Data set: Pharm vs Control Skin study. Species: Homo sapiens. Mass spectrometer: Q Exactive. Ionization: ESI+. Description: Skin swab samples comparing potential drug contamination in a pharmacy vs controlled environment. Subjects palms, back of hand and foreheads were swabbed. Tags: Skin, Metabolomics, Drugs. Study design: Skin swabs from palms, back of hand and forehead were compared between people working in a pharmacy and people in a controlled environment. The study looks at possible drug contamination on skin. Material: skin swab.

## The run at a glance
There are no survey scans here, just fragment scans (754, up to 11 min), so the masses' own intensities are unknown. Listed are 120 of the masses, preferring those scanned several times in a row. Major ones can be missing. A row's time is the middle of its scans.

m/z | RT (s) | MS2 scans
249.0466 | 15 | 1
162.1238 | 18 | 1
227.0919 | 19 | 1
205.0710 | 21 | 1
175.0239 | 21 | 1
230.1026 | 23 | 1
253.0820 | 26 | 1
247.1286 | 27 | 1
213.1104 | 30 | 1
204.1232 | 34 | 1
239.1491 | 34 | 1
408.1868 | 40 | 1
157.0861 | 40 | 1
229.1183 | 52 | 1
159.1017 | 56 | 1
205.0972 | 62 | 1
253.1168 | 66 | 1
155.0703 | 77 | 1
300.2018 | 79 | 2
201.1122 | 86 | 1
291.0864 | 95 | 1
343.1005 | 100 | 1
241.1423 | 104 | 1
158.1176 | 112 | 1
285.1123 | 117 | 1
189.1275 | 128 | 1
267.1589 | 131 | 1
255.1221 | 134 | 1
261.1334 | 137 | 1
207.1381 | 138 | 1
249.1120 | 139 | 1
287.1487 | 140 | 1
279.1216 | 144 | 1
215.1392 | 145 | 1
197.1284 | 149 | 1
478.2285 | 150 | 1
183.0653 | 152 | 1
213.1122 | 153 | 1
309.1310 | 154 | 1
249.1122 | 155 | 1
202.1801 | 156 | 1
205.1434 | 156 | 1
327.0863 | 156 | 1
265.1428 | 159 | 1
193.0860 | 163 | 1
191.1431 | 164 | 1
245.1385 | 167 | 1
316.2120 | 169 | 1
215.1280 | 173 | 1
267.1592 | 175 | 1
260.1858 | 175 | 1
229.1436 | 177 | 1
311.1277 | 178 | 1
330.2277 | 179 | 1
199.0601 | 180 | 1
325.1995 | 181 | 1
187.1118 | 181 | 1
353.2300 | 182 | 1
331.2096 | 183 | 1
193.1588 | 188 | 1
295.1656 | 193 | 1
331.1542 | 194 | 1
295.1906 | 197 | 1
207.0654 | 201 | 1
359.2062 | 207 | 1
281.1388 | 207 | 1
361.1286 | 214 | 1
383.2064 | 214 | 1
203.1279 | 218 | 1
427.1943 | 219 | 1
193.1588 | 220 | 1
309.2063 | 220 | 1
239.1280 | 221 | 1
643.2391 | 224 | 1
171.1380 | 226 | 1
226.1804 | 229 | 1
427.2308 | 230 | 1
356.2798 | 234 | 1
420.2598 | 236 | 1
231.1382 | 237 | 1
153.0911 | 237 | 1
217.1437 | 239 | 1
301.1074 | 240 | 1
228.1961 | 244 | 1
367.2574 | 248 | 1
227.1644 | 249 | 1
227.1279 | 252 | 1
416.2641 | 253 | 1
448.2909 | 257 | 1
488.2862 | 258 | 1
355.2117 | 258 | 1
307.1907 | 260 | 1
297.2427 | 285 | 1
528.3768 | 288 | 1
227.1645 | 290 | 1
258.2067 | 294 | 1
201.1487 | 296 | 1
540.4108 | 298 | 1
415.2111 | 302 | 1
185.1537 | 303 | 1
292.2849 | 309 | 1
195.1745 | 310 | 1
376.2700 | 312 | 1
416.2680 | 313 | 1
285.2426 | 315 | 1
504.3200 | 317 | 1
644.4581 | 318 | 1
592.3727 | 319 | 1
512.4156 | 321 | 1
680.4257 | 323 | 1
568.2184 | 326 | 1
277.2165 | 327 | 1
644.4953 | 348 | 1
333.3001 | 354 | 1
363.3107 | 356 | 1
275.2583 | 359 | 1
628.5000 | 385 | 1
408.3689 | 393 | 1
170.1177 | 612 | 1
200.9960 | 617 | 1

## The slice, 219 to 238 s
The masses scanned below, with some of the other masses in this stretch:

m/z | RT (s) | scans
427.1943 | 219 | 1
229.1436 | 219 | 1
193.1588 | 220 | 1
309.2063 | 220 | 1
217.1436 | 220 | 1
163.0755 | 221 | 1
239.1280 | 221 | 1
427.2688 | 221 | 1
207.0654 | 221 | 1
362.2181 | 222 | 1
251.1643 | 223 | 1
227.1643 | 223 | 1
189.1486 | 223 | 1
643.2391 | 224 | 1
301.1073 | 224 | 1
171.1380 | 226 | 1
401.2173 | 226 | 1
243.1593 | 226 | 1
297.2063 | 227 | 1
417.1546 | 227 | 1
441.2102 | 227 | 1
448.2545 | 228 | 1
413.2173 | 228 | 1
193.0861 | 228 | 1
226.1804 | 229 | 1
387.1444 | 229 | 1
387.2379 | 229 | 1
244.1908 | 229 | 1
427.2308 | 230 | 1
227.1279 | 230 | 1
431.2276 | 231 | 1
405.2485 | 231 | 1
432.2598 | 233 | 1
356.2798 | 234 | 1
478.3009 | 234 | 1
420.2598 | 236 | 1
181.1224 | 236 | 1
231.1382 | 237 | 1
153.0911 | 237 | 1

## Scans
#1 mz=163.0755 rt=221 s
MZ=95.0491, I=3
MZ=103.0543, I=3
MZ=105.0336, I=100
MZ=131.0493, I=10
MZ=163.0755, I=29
Ion C10H11O2+, likely [M+H]+ of C10H10O2; structure open. (p = 0.93).
Annotated peaks:
- 105.0336 C7H5O+ (loss of C3H6O)
- 131.0493 C9H7O+ (loss of CH4O)
- 163.0755 C10H11O2+ precursor

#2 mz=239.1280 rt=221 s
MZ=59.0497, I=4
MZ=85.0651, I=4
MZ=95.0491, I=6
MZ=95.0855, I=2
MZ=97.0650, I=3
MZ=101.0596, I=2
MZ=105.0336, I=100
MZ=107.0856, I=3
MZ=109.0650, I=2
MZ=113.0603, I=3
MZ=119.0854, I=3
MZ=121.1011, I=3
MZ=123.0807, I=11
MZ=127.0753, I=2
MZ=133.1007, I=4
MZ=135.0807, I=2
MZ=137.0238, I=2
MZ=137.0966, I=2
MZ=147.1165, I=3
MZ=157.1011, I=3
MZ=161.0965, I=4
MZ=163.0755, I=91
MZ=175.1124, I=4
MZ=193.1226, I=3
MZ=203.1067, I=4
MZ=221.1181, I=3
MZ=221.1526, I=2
Ion C13H19O4+, likely [M+H]+ of C13H18O4; structure open. (p = 0.95).
Annotated peaks:
- 59.0497 C3H7O+
- 95.0491 C6H7O+
- 105.0336 C7H5O+
- 123.0807 C8H11O+
- 161.0965 C11H13O+ (loss of C2H6O3)
- 163.0755 C10H11O2+ (loss of C3H8O2)

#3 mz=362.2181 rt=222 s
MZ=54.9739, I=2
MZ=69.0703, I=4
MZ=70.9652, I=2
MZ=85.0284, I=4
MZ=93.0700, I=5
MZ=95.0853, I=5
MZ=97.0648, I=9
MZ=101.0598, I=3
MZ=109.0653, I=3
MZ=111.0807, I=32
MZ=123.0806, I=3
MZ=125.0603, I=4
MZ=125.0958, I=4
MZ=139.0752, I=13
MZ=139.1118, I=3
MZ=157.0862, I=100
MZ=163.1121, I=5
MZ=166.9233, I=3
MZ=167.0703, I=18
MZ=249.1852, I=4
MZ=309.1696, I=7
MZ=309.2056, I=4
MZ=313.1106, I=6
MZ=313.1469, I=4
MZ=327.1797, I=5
Ion C17H32NO7+, likely [M+NH4]+ of C17H28O7; structure open. (p = 0.93).
Possible structures for C17H28O7 [M+NH4]+ (probability):
- Monic acid A, CC(=CC(=O)O)CC1OCC(CC2OC2C(C)C(C)O)C(O)C1O: 0.28
- something else: 0.72
Annotated peaks:
- 85.0284 C4H5O2+
- 93.0700 C7H9+
- 95.0853 C7H11+
- 97.0648 C6H9O+
- 111.0807 C7H11O+
- 139.0752 C8H11O2+
- 157.0862 C8H13O3+
- 163.1121 C11H15O+
- 167.0703 C9H11O3+
- 249.1852 C16H25O2+
- 309.1696 C17H25O5+ (loss of 2 H2O + NH3)
- 327.1797 C17H27O6+ (loss of H2O + NH3)

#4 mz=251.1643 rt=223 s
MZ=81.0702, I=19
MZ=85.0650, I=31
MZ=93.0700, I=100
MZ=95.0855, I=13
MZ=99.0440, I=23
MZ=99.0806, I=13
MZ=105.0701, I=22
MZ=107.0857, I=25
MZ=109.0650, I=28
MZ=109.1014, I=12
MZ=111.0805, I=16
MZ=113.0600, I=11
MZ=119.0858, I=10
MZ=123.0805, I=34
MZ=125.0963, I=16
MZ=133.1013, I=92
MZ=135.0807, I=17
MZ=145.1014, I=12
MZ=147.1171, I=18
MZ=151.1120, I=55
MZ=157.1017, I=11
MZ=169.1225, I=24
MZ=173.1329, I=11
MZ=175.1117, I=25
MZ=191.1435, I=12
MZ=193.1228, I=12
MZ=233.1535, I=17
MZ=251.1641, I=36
Composition C15H23O3+; not identified further. (p = 1.00).
Annotated peaks:
- 81.0702 C6H9+
- 85.0650 C5H9O+
- 93.0700 C7H9+
- 95.0855 C7H11+
- 99.0440 C5H7O2+
- 99.0806 C6H11O+
- 105.0701 C8H9+
- 107.0857 C8H11+
- 109.0650 C7H9O+
- 109.1014 C8H13+
- 111.0805 C7H11O+
- 113.0600 C6H9O2+
- 119.0858 C9H11+
- 123.0805 C8H11O+
- 125.0963 C8H13O+
- 133.1013 C10H13+
- 135.0807 C9H11O+
- 145.1014 C11H13+
- 147.1171 C11H15+
- 151.1120 C10H15O+
- 157.1017 C12H13+
- 169.1225 C10H17O2+ (loss of C5H6O)
- 173.1329 C13H17+ (loss of C2H6O3)
- 175.1117 C12H15O+ (loss of C3H8O2)
- 191.1435 C13H19O+ (loss of C2H4O2)
- 193.1228 C12H17O2+ (loss of C3H6O)
- 233.1535 C15H21O2+ (loss of H2O)
- 251.1641 C15H23O3+ precursor

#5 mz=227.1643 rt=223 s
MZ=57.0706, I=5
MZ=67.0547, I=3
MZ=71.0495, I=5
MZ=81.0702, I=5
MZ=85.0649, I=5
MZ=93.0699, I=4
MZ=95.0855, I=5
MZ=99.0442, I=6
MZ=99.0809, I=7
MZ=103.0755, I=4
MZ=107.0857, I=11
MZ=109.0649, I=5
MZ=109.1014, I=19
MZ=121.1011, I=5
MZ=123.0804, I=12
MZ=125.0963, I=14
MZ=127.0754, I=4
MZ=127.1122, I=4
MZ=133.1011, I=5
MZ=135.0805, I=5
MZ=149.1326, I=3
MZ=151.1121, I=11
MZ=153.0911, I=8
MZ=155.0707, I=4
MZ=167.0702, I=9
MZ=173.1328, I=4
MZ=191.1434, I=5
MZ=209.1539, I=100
Composition C13H23O3+; not identified further. (p = 1.00).
Annotated peaks:
- 57.0706 C4H9+
- 71.0495 C4H7O+
- 81.0702 C6H9+
- 85.0649 C5H9O+
- 95.0855 C7H11+
- 99.0442 C5H7O2+
- 99.0809 C6H11O+
- 103.0755 C5H11O2+
- 107.0857 C8H11+
- 109.0649 C7H9O+
- 109.1014 C8H13+
- 121.1011 C9H13+
- 123.0804 C8H11O+
- 125.0963 C8H13O+
- 127.1122 C8H15O+
- 133.1011 C10H13+
- 151.1121 C10H15O+ (loss of C3H8O2)
- 153.0911 C9H13O2+ (loss of C4H10O)
- 191.1434 C13H19O+ (loss of 2 H2O)
- 209.1539 C13H21O2+ (loss of H2O)

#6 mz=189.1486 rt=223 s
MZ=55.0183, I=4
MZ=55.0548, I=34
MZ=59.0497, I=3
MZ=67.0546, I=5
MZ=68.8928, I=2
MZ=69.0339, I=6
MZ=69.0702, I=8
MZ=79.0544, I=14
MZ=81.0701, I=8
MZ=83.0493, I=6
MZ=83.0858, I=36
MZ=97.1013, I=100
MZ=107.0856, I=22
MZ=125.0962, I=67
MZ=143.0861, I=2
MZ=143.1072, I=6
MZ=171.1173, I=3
Ion C10H21O3+, likely [M+H]+ of C10H20O3; structure open. (p = 0.96). Class: Fatty Acyls.
Annotated peaks:
- 55.0548 C4H7+
- 67.0546 C5H7+
- 69.0339 C4H5O+
- 69.0702 C5H9+
- 79.0544 C6H7+
- 81.0701 C6H9+
- 83.0493 C5H7O+
- 83.0858 C6H11+
- 97.1013 C7H13+ (loss of C3H8O3)
- 107.0856 C8H11+
- 125.0962 C8H13O+
- 143.1072 C8H15O2+ (loss of C2H6O)

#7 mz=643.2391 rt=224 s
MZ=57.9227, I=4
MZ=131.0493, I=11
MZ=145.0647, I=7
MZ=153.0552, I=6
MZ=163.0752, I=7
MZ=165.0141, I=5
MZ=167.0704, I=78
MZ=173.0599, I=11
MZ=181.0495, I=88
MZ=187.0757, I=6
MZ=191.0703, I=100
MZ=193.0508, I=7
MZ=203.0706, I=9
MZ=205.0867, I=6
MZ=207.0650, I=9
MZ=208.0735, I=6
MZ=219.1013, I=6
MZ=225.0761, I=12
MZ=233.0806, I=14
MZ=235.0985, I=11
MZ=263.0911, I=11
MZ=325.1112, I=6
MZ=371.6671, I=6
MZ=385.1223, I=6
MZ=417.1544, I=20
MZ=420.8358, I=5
Formula C33H38O13, ion [M+H]+. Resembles HDPP-syringaresinol (COc1cc(C(=O)C(CO)Oc2c(OC)cc(C3OCC4C(c5cc(OC)c(O)c(OC)c5)OCC34)cc2OC)cc(OC)c1O) but not peak for peak; possibly an isomer.
Annotated peaks:
- 131.0493 C9H7O+
- 145.0647 C10H9O+
- 153.0552 C8H9O3+
- 163.0752 C10H11O2+
- 167.0704 C9H11O3+
- 173.0599 C11H9O2+
- 181.0495 C9H9O4+
- 187.0757 C12H11O2+
- 191.0703 C11H11O3+
- 203.0706 C12H11O3+
- 205.0867 C12H13O3+
- 207.0650 C11H11O4+
- 219.1013 C13H15O3+
- 225.0761 C11H13O5+
- 233.0806 C13H13O4+
- 263.0911 C14H15O5+
- 417.1544 C22H25O8+

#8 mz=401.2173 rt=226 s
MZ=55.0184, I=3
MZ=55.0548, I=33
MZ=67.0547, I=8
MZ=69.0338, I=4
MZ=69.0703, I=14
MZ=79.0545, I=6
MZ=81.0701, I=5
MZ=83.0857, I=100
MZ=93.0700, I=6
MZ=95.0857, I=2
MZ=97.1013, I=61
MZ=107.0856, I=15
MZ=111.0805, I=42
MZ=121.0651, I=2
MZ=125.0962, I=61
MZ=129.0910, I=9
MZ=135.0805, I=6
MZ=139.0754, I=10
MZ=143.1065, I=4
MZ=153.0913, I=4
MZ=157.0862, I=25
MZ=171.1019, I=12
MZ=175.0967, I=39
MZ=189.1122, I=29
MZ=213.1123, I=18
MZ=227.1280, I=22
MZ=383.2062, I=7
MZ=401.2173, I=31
Tentative composition C20H33O8+. (p = 0.70).
Annotated peaks:
- 55.0548 C4H7+
- 67.0547 C5H7+
- 69.0338 C4H5O+
- 69.0703 C5H9+
- 79.0545 C6H7+
- 81.0701 C6H9+
- 83.0857 C6H11+
- 93.0700 C7H9+
- 97.1013 C7H13+
- 107.0856 C8H11+
- 111.0805 C7H11O+
- 125.0962 C8H13O+
- 129.0910 C7H13O2+
- 135.0805 C9H11O+
- 139.0754 C8H11O2+
- 157.0862 C8H13O3+
- 171.1019 C9H15O3+
- 175.0967 C8H15O4+
- 189.1122 C9H17O4+
- 213.1123 C11H17O4+
- 227.1280 C12H19O4+
- 383.2062 C20H31O7+ (loss of H2O)
- 401.2173 C20H33O8+ precursor

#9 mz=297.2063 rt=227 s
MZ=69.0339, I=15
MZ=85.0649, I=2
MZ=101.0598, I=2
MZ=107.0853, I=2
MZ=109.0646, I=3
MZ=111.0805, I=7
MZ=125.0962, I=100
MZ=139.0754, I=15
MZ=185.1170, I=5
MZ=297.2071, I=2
Tentative composition C17H29O4+. (p = 0.81).
Annotated peaks:
- 69.0339 C4H5O+
- 111.0805 C7H11O+
- 125.0962 C8H13O+
- 139.0754 C8H11O2+
- 185.1170 C10H17O3+
- 297.2071 C17H29O4+ precursor

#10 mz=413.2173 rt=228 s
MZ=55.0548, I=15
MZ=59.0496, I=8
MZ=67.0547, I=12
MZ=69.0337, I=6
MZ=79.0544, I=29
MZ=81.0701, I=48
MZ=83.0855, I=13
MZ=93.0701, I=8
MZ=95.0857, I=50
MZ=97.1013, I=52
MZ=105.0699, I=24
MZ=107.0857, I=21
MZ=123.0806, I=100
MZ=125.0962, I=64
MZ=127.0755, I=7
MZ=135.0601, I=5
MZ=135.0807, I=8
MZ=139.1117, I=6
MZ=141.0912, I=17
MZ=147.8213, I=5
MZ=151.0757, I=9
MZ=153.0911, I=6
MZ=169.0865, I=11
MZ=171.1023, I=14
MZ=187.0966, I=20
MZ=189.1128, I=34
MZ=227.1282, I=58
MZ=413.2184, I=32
Composition C21H33O8+; not identified further. This ion alone may not settle the call. (p = 0.93).
Annotated peaks:
- 55.0548 C4H7+
- 59.0496 C3H7O+
- 67.0547 C5H7+
- 69.0337 C4H5O+
- 79.0544 C6H7+
- 81.0701 C6H9+
- 83.0855 C6H11+
- 93.0701 C7H9+
- 95.0857 C7H11+
- 97.1013 C7H13+
- 105.0699 C8H9+
- 107.0857 C8H11+
- 123.0806 C8H11O+
- 125.0962 C8H13O+
- 127.0755 C7H11O2+
- 135.0807 C9H11O+
- 139.1117 C9H15O+
- 141.0912 C8H13O2+
- 151.0757 C9H11O2+
- 153.0911 C9H13O2+
- 169.0865 C9H13O3+
- 171.1023 C9H15O3+
- 187.0966 C9H15O4+
- 189.1128 C9H17O4+
- 227.1282 C12H19O4+
- 413.2184 C21H33O8+ precursor

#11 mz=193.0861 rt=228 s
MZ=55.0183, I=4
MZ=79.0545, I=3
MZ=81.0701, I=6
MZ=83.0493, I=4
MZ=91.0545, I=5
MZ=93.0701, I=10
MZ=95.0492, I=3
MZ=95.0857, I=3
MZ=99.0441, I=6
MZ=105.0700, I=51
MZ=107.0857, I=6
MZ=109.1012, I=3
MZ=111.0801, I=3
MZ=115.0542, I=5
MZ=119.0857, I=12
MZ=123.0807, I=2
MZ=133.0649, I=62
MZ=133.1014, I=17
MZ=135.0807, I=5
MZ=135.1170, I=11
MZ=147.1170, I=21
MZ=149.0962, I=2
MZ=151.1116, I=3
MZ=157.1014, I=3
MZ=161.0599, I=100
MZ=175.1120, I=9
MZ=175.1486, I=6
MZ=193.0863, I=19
Composition C11H13O3+; not identified further. (p = 1.00).
Annotated peaks:
- 81.0701 C6H9+
- 83.0493 C5H7O+
- 91.0545 C7H7+
- 93.0701 C7H9+
- 99.0441 C5H7O2+ (loss of C6H6O)
- 105.0700 C8H9+ (loss of C3H4O3)
- 107.0857 C8H11+ (loss of C3H2O3)
- 115.0542 C9H7+ (loss of C2H6O3)
- 119.0857 C9H11+ (loss of C2H2O3)
- 133.0649 C9H9O+ (loss of C2H4O2)
- 135.0807 C9H11O+ (loss of C2H2O2)
- 161.0599 C10H9O2+ (loss of CH4O)
- 193.0863 C11H13O3+ precursor

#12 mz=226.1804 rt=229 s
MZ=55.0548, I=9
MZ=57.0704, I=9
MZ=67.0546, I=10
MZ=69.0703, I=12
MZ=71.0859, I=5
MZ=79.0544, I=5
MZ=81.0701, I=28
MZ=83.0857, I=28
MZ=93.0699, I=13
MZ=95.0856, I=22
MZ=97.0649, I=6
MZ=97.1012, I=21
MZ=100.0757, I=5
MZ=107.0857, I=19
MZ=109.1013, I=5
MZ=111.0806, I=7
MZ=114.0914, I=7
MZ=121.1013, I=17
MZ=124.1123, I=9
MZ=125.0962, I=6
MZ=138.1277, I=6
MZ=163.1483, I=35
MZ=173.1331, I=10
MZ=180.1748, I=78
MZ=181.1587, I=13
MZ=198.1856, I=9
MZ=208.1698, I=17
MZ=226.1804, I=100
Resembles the [M+H-H2O]+ spectrum of FA 13:1;O2 (m/z 227.1642); the precursor differs by +HN -O. Ion formula C13H24NO2+. Likely change: O replaced by NH (such as acid to amide). The formula is firmer than the structure.
Annotated peaks:
- 55.0548 C4H7+
- 57.0704 C4H9+
- 67.0546 C5H7+
- 69.0703 C5H9+
- 71.0859 C5H11+
- 79.0544 C6H7+
- 81.0701 C6H9+
- 83.0857 C6H11+
- 93.0699 C7H9+
- 95.0856 C7H11+
- 97.0649 C6H9O+
- 97.1012 C7H13+
- 100.0757 C5H10NO+
- 107.0857 C8H11+
- 109.1013 C8H13+
- 111.0806 C7H11O+
- 114.0914 C6H12NO+
- 121.1013 C9H13+
- 124.1123 C8H14N+
- 125.0962 C8H13O+
- 138.1277 C9H16N+ (loss of C4H8O2)
- 163.1483 C12H19+ (loss of CH5NO2)
- 180.1748 C12H22N+ (loss of CH2O2)
- 181.1587 C12H21O+ (loss of CH3NO)
- 226.1804 C13H24NO2+ precursor

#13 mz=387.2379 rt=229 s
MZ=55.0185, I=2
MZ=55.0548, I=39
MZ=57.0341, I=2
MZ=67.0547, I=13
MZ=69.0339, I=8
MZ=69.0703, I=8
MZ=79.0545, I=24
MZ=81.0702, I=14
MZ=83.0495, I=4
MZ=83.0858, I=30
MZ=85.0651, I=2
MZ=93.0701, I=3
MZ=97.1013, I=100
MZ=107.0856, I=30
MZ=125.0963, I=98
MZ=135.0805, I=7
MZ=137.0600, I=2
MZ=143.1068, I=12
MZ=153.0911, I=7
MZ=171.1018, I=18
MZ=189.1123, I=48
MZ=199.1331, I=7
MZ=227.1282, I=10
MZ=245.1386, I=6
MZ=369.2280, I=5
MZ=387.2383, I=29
Composition C20H35O7+; not identified further. (p = 1.00).
Annotated peaks:
- 55.0548 C4H7+
- 67.0547 C5H7+
- 69.0339 C4H5O+
- 69.0703 C5H9+
- 79.0545 C6H7+
- 81.0702 C6H9+
- 83.0858 C6H11+
- 97.1013 C7H13+
- 107.0856 C8H11+
- 125.0963 C8H13O+
- 135.0805 C9H11O+
- 143.1068 C8H15O2+
- 153.0911 C9H13O2+
- 171.1018 C9H15O3+
- 189.1123 C9H17O4+
- 199.1331 C11H19O3+
- 227.1282 C12H19O4+
- 245.1386 C12H21O5+
- 369.2280 C20H33O6+ (loss of H2O)
- 387.2383 C20H35O7+ precursor

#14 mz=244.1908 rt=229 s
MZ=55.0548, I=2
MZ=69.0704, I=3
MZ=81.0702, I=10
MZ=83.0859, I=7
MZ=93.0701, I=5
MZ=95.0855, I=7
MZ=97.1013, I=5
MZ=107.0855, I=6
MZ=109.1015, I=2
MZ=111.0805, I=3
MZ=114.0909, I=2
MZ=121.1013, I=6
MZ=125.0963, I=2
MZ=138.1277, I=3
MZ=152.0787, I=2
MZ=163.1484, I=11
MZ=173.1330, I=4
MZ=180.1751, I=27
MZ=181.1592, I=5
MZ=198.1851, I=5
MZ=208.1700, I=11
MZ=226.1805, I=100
Ion C13H26NO3+, likely [M+H]+ of C13H25NO3; structure open. (p = 0.99). Class: Fatty Acyls.
Possible structures for C13H25NO3 [M+H]+ (probability):
- 13-amino-13-oxotridecanoic acid, NC(=O)CCCCCCCCCCCC(=O)O (in silico): 0.21
- something else: 0.79
Annotated peaks:
- 81.0702 C6H9+
- 83.0859 C6H11+
- 93.0701 C7H9+
- 95.0855 C7H11+
- 97.1013 C7H13+
- 107.0855 C8H11+
- 121.1013 C9H13+
- 163.1484 C12H19+
- 180.1751 C12H22N+ (loss of CH2O2 + H2O)
- 181.1592 C12H21O+ (loss of CH5NO2)
- 198.1851 C12H24NO+ (loss of CH2O2)
- 208.1700 C13H22NO+ (loss of 2 H2O)
- 226.1805 C13H24NO2+ (loss of H2O)

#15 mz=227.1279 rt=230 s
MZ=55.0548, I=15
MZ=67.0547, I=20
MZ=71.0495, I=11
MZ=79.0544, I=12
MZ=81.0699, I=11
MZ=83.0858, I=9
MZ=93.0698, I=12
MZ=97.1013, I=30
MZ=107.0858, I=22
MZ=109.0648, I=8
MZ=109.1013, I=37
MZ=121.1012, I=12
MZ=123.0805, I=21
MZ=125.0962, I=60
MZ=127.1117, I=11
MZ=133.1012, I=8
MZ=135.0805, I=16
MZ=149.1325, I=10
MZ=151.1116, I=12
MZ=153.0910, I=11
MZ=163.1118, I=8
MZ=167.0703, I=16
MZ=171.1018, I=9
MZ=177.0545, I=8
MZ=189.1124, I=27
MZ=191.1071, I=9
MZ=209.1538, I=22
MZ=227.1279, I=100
Composition C12H19O4+; not identified further. (p = 0.99).
Annotated peaks:
- 55.0548 C4H7+
- 67.0547 C5H7+
- 71.0495 C4H7O+
- 79.0544 C6H7+
- 81.0699 C6H9+
- 83.0858 C6H11+
- 93.0698 C7H9+
- 97.1013 C7H13+
- 107.0858 C8H11+
- 109.0648 C7H9O+
- 109.1013 C8H13+
- 121.1012 C9H13+
- 123.0805 C8H11O+
- 125.0962 C8H13O+
- 127.1117 C8H15O+
- 133.1012 C10H13+ (loss of C2H6O4)
- 135.0805 C9H11O+ (loss of C3H8O3)
- 149.1325 C11H17+ (loss of CH2O4)
- 151.1116 C10H15O+ (loss of C2H4O3)
- 153.0910 C9H13O2+ (loss of C3H6O2)
- 163.1118 C11H15O+ (loss of CH2O2 + H2O)
- 167.0703 C9H11O3+ (loss of C3H8O)
- 171.1018 C9H15O3+ (loss of C3H4O)
- 189.1124 C9H17O4+ (loss of C3H2)
- 191.1071 C12H15O2+ (loss of 2 H2O)
- 227.1279 C12H19O4+ precursor

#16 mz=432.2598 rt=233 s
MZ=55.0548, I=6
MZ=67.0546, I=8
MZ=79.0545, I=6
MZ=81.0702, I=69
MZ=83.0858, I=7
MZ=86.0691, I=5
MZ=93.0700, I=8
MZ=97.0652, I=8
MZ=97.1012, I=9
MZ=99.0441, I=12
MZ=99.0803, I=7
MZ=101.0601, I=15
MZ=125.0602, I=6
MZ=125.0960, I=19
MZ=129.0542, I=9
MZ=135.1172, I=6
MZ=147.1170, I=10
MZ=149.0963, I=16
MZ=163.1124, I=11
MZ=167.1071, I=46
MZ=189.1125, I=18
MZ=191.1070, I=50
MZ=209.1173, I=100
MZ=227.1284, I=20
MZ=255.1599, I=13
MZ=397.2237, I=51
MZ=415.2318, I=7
Ion C21H38NO8+, likely [M+NH4]+ of C21H34O8; structure open. (p = 0.96).
Annotated peaks:
- 55.0548 C4H7+
- 67.0546 C5H7+
- 79.0545 C6H7+
- 81.0702 C6H9+
- 83.0858 C6H11+
- 93.0700 C7H9+
- 97.0652 C6H9O+
- 97.1012 C7H13+
- 99.0441 C5H7O2+
- 99.0803 C6H11O+
- 101.0601 C5H9O2+
- 125.0602 C7H9O2+
- 125.0960 C8H13O+
- 129.0542 C6H9O3+
- 135.1172 C10H15+
- 147.1170 C11H15+
- 149.0963 C10H13O+
- 163.1124 C11H15O+
- 167.1071 C10H15O2+
- 189.1125 C9H17O4+
- 191.1070 C12H15O2+
- 209.1173 C12H17O3+
- 227.1284 C12H19O4+
- 255.1599 C14H23O4+
- 397.2237 C21H33O7+ (loss of H2O + NH3)

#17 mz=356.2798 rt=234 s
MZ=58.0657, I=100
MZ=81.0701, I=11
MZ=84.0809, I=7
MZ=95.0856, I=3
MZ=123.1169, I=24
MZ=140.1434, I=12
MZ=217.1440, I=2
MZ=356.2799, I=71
Composition C20H38NO4+; not identified further. (p = 1.00). Class: Fatty Acyls.
Annotated peaks:
- 58.0657 C3H8N+
- 81.0701 C6H9+
- 84.0809 C5H10N+
- 123.1169 C9H15+
- 140.1434 C9H18N+
- 356.2799 C20H38NO4+ precursor

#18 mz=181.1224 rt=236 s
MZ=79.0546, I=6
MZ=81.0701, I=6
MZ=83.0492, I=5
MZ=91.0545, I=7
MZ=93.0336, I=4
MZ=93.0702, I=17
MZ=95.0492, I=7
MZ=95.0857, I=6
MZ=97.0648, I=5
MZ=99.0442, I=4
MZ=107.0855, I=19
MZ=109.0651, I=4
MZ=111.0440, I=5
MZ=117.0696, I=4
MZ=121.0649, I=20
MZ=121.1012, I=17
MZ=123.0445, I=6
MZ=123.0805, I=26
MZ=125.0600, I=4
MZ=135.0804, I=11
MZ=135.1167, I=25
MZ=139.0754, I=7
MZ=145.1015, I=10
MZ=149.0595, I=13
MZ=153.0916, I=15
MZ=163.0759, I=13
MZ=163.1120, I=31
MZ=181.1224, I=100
Ion C11H17O2+, likely [M+H]+ of C11H16O2; structure open. (p = 0.79).
Possible structures for C11H16O2 [M+H]+ (probability):
- Dihydroactinidiolide, CC1(C)CCCC2(C)OC(=O)C=C12: 0.27
- 5-(but-3-en-1-yl)-3-propylfuran-2(5H)-one, C=CCCC1C=C(CCC)C(=O)O1: 0.07
- 1,5-diethyl-8-oxabicyclo[3.2.1]oct-6-en-3-one, CCC12C=CC(CC)(CC(=O)C1)O2: 0.04
- something else: 0.62
Annotated peaks:
- 79.0546 C6H7+
- 81.0701 C6H9+
- 83.0492 C5H7O+ (loss of C6H10O)
- 91.0545 C7H7+ (loss of C4H10O2)
- 93.0336 C6H5O+ (loss of C5H12O)
- 93.0702 C7H9+ (loss of C4H8O2)
- 95.0492 C6H7O+ (loss of C5H10O)
- 95.0857 C7H11+ (loss of C4H6O2)
- 97.0648 C6H9O+ (loss of C5H8O)
- 99.0442 C5H7O2+ (loss of C6H10)
- 107.0855 C8H11+ (loss of C3H6O2)
- 109.0651 C7H9O+ (loss of C4H8O)
- 111.0440 C6H7O2+ (loss of C5H10)
- 117.0696 C9H9+
- 121.0649 C8H9O+ (loss of C3H8O)
- 121.1012 C9H13+ (loss of C2H4O2)
- 123.0445 C7H7O2+ (loss of C4H10)
- 123.0805 C8H11O+ (loss of C3H6O)
- 125.0600 C7H9O2+ (loss of C4H8)
- 135.0804 C9H11O+ (loss of C2H6O)
- 135.1167 C10H15+ (loss of CH2O2)
- 139.0754 C8H11O2+ (loss of C3H6)
- 145.1015 C11H13+ (loss of 2 H2O)
- 153.0916 C9H13O2+ (loss of C2H4)
- 163.1120 C11H15O+ (loss of H2O)
- 181.1224 C11H17O2+ precursor

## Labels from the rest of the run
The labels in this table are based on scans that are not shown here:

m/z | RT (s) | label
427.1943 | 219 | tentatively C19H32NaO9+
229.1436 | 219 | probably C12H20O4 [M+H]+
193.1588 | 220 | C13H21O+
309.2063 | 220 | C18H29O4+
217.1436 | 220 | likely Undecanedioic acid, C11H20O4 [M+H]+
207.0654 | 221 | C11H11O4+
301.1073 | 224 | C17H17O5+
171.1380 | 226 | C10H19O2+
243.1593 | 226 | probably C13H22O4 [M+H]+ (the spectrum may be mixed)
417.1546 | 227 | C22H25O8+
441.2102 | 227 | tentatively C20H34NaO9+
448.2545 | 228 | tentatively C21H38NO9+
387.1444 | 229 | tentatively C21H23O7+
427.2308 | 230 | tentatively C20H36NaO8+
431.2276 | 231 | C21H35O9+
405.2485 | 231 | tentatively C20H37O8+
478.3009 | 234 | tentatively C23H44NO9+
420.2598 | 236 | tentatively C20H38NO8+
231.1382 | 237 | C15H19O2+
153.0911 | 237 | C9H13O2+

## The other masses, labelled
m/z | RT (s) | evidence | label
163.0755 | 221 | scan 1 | probably C10H10O2 [M+H]+
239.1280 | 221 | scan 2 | probably C13H18O4 [M+H]+
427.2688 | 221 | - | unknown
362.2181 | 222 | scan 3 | probably C17H28O7 [M+NH4]+
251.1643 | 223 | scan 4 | C15H23O3+
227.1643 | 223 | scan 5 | C13H23O3+
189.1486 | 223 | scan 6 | probably C10H20O3 [M+H]+
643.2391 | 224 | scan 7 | tentatively HDPP-syringaresinol or an isomer, C33H38O13 [M+H]+
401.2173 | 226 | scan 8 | tentatively C20H33O8+
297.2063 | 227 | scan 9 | tentatively C17H29O4+
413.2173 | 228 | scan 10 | probably C21H33O8+
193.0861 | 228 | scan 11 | C11H13O3+
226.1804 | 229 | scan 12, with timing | probably [M+H-H2O]+ of the molecule that gives 244.1908 (C13H25NO3)
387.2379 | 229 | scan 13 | C20H35O7+
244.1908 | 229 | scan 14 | probably C13H25NO3 [M+H]+
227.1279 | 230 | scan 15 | C12H19O4+
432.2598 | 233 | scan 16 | probably C21H34O8 [M+NH4]+
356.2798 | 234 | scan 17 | C20H38NO4+
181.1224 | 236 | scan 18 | probably C11H16O2 [M+H]+

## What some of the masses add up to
- At 229 s, 2 masses probably come from one molecule, C13H25NO3: 244.1908 [M+H]+ and 226.1804 [M+H-H2O]+.